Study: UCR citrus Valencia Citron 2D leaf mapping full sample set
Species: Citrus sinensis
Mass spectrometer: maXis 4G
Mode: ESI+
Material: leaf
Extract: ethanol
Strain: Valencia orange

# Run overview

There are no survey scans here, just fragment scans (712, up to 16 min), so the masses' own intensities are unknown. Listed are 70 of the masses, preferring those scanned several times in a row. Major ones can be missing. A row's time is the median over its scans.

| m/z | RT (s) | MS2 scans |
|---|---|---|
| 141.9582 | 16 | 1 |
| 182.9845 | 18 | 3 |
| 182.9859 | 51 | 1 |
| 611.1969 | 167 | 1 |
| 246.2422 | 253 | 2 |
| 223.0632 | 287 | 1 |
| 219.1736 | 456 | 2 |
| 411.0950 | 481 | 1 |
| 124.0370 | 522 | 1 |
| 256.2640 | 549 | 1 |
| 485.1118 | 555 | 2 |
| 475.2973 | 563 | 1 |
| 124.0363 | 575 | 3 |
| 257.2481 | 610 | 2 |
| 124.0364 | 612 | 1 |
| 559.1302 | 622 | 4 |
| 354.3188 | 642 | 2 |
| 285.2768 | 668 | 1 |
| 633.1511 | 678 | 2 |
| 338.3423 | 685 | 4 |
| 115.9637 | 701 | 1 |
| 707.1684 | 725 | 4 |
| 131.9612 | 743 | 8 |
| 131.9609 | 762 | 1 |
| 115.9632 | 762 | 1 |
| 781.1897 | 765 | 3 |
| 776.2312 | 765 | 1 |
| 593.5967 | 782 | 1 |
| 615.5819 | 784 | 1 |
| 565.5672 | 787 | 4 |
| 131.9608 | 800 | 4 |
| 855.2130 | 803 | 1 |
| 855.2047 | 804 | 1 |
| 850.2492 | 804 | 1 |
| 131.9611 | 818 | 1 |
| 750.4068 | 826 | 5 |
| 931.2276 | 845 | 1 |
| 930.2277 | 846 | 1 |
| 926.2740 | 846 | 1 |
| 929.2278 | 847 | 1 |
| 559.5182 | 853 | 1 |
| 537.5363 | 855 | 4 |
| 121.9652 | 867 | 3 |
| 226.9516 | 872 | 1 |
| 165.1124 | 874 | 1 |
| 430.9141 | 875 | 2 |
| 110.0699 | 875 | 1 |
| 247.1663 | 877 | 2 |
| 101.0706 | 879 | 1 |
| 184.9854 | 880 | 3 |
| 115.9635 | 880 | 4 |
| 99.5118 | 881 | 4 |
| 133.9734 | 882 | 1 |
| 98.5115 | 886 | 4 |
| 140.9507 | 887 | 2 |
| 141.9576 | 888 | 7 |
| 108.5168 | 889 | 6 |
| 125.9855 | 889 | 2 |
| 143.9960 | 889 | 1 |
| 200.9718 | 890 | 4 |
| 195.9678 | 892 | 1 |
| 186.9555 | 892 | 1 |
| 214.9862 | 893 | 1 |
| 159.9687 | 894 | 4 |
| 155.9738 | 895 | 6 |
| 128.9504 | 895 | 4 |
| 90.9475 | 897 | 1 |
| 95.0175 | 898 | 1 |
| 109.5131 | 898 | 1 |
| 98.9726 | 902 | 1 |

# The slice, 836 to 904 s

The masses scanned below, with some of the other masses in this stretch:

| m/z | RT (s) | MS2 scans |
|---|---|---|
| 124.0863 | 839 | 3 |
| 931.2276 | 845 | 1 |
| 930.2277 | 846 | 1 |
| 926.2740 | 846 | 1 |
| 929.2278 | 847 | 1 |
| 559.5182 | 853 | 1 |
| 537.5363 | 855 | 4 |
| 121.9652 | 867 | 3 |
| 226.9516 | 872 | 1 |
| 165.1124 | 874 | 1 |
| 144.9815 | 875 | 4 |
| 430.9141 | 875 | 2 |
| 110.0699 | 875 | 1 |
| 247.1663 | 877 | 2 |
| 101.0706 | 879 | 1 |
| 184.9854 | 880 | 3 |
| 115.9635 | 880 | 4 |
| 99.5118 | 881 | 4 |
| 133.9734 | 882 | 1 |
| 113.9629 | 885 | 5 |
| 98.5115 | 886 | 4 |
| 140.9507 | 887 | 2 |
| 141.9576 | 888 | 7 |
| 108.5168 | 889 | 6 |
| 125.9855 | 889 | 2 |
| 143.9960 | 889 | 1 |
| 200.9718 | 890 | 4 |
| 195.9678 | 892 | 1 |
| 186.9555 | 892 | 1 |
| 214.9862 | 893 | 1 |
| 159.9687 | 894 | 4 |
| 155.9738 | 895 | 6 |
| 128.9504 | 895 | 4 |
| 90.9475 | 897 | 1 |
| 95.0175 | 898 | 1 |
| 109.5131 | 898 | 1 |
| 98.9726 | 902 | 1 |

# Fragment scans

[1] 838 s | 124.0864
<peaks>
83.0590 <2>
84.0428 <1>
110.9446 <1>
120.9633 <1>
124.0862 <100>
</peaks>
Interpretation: Best ion formula, uncertain: C6H10N3+.

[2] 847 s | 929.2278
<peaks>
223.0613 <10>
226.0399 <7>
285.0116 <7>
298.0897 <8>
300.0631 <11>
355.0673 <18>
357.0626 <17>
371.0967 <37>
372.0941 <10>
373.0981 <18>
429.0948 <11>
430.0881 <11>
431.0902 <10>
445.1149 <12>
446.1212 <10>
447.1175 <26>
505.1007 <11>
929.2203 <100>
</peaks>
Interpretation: Likely siloxane background ion. This scan alone may not settle the call.

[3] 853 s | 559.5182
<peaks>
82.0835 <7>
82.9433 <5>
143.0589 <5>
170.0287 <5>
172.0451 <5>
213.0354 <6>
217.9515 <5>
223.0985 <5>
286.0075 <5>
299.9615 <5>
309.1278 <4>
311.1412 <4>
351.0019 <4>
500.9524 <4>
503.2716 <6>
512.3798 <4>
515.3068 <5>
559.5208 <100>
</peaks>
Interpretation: Best ion formula, uncertain: C34H68N2NaO2+. Another ion of the same compound would help confirm this.

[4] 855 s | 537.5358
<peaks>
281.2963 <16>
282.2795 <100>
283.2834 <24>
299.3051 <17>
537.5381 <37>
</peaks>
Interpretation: Tentatively N-[2-(hexadecanoylamino)ethyl]hexadecanamide, CCCCCCCCCCCCCCCC(=O)NCCNC(=O)CCCCCCCCCCCCCCC or a related isomer (C34H68N2O2, [M+H]+). Class: Fatty Acyls. This scan alone may not settle the call.

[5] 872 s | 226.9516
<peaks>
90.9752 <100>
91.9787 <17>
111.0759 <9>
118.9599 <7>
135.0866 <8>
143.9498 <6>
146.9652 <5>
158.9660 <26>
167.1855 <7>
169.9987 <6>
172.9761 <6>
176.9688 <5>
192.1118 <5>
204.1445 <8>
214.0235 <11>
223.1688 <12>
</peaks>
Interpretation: Likely salt cluster ion.

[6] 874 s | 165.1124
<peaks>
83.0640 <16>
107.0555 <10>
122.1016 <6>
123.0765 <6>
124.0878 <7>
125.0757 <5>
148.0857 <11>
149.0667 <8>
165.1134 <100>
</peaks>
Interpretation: Best ion formula, uncertain: C8H13N4+. This scan alone may not settle the call.

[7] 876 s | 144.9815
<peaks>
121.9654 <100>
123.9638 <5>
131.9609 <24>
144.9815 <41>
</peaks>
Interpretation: Likely inorganic or metal-containing ion.

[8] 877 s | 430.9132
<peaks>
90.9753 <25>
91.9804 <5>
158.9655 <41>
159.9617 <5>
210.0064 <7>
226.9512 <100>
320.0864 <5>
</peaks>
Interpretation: Likely salt cluster ion.

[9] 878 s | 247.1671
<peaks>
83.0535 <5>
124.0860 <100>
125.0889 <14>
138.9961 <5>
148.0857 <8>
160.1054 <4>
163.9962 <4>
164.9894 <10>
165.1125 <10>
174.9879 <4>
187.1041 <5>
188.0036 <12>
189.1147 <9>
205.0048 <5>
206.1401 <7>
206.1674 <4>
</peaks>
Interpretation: The ion is C12H19N6+. This scan alone may not settle the call.

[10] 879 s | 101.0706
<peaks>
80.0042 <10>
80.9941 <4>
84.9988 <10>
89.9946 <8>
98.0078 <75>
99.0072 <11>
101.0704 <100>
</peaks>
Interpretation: C4H9N2O+; most likely C4H8N2O as [M+H]+. No structure assigned. Some main peaks are unassigned, so the spectrum may be mixed.

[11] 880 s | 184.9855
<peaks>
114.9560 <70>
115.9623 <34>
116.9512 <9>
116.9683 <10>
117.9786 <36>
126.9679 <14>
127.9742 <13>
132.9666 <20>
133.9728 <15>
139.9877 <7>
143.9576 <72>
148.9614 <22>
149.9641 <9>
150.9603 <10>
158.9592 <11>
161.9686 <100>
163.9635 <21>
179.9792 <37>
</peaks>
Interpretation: Likely inorganic or metal-containing ion.

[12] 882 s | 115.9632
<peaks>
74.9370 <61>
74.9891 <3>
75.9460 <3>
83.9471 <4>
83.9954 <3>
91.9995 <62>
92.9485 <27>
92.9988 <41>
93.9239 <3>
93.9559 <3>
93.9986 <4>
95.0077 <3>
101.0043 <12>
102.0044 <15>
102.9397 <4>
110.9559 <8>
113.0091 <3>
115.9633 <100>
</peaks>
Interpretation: Likely inorganic or metal-containing ion. This scan alone may not settle the call.

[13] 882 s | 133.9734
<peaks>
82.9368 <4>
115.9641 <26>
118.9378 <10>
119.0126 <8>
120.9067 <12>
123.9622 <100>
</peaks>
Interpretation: Likely inorganic or metal-containing ion.

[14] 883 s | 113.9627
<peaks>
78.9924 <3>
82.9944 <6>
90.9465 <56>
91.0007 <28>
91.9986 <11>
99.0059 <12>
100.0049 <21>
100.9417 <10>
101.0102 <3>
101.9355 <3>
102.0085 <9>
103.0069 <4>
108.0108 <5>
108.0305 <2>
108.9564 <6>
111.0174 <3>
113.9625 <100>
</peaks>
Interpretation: Reads as iron adduct ion (FeC2H4NO+). This scan alone may not settle the call.

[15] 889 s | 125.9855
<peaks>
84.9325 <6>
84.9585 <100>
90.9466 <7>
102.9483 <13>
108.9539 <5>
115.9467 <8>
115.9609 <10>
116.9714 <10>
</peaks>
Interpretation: Likely inorganic or metal-containing ion.

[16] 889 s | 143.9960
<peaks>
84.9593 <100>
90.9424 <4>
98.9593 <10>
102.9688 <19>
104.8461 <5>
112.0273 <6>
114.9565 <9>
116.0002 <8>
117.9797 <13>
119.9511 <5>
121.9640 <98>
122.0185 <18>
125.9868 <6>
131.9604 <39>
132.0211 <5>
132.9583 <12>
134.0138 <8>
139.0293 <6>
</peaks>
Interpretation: Likely inorganic or metal-containing ion.

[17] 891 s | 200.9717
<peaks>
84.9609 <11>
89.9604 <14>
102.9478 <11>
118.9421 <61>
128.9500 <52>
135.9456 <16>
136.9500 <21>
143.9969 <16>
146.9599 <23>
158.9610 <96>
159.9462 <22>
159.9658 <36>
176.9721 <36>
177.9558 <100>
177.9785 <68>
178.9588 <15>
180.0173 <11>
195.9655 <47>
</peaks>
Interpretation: Likely inorganic or metal-containing ion.

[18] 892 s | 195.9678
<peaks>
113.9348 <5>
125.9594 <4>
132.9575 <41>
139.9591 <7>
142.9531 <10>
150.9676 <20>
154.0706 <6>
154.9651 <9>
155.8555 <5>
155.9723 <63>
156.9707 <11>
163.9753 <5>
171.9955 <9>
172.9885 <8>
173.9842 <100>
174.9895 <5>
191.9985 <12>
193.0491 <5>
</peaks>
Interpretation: Likely inorganic or metal-containing ion.

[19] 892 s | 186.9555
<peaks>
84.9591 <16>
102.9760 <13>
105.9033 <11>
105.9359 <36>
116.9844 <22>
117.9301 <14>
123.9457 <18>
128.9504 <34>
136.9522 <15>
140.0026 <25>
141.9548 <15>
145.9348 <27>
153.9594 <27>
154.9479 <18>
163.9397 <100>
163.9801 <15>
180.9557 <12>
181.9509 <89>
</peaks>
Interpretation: Likely inorganic or metal-containing ion. This scan alone may not settle the call.

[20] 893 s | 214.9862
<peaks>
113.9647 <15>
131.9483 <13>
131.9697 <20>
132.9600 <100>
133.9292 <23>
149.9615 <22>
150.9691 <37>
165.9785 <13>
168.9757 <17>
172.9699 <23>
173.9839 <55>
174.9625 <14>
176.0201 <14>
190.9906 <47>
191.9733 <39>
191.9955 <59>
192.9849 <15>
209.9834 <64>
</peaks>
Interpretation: Likely inorganic or metal-containing ion. This scan alone may not settle the call.

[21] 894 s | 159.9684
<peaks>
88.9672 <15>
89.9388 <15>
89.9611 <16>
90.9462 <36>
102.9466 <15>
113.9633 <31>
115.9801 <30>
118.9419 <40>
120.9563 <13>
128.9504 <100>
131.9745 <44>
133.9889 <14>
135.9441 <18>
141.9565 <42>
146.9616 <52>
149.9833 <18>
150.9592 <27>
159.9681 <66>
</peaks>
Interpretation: Likely inorganic or metal-containing ion.

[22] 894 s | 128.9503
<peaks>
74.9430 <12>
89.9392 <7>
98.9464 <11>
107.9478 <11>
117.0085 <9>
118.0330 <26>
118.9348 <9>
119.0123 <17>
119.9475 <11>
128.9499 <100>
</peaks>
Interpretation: C2H3Cl2O2+; most likely C2H2Cl2O2 as [M+H]+. No structure assigned.

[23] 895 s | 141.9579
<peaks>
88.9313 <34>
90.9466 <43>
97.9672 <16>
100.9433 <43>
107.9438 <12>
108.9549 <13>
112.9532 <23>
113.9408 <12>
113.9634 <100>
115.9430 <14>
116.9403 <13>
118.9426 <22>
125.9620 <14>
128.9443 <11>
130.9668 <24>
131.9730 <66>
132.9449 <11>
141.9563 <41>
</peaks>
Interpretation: Likely inorganic or metal-containing ion. This scan alone may not settle the call.

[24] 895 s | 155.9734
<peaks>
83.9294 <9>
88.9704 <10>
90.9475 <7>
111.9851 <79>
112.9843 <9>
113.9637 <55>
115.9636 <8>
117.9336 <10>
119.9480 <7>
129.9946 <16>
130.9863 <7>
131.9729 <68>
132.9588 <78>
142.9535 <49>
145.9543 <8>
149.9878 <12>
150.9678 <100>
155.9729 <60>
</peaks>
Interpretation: Likely inorganic or metal-containing ion.

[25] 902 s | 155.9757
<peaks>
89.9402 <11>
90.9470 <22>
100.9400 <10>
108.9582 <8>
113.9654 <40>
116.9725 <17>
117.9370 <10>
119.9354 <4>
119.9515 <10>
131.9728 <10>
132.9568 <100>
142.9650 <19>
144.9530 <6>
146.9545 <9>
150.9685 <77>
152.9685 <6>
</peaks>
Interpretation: Likely inorganic or metal-containing ion.

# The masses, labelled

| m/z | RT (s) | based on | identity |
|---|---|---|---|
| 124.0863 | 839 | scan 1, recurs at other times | tentatively C6H10N3+ (perhaps background, or a peak's tail) |
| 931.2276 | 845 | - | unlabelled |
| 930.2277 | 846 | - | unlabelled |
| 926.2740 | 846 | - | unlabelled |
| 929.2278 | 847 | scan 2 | probably a siloxane background ion |
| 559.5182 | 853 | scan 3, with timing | probably [M+Na]+ of the molecule that gives 537.5363 (tentatively N-[2-(hexadecanoylamino)ethyl]hexadecanamide or an isomer), usually a lab contaminant |
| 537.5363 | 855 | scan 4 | tentatively N-[2-(hexadecanoylamino)ethyl]hexadecanamide or an isomer, C34H68N2O2 [M+H]+, usually a lab contaminant |
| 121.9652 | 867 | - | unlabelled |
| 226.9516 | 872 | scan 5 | probably a salt cluster ion |
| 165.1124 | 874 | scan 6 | tentatively C8H13N4+ |
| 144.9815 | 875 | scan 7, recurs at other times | probably an inorganic or metal-containing ion (perhaps background, or a peak's tail) |
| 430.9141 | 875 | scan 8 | probably a salt cluster ion |
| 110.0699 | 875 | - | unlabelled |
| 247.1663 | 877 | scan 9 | probably C12H19N6+ |
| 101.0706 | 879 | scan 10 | probably C4H8N2O [M+H]+ (the spectrum may be mixed) |
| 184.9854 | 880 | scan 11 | probably an inorganic or metal-containing ion |
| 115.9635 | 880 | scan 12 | probably an inorganic or metal-containing ion |
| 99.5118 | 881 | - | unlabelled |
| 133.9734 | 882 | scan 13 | probably an inorganic or metal-containing ion |
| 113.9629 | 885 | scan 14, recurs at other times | probably an iron adduct ion (perhaps background, or a peak's tail) |
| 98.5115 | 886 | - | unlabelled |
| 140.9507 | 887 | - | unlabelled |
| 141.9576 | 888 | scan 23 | probably an inorganic or metal-containing ion |
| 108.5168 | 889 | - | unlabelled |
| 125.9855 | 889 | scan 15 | probably an inorganic or metal-containing ion |
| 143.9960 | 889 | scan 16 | probably an inorganic or metal-containing ion |
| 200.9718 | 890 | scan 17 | probably an inorganic or metal-containing ion |
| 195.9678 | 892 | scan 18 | probably an inorganic or metal-containing ion |
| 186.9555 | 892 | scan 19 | probably an inorganic or metal-containing ion |
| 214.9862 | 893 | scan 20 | probably an inorganic or metal-containing ion |
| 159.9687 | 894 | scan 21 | probably an inorganic or metal-containing ion |
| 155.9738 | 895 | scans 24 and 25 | probably an inorganic or metal-containing ion |
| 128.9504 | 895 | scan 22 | probably C2H2Cl2O2 [M+H]+ |
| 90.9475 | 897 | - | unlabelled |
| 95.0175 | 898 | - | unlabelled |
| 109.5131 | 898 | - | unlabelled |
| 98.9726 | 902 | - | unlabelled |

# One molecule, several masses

- At 855 s, 2 masses probably come from one molecule, tentatively N-[2-(hexadecanoylamino)ethyl]hexadecanamide or an isomer (C34H68N2O2), usually a lab contaminant: 537.5363 [M+H]+ and 559.5182 [M+Na]+.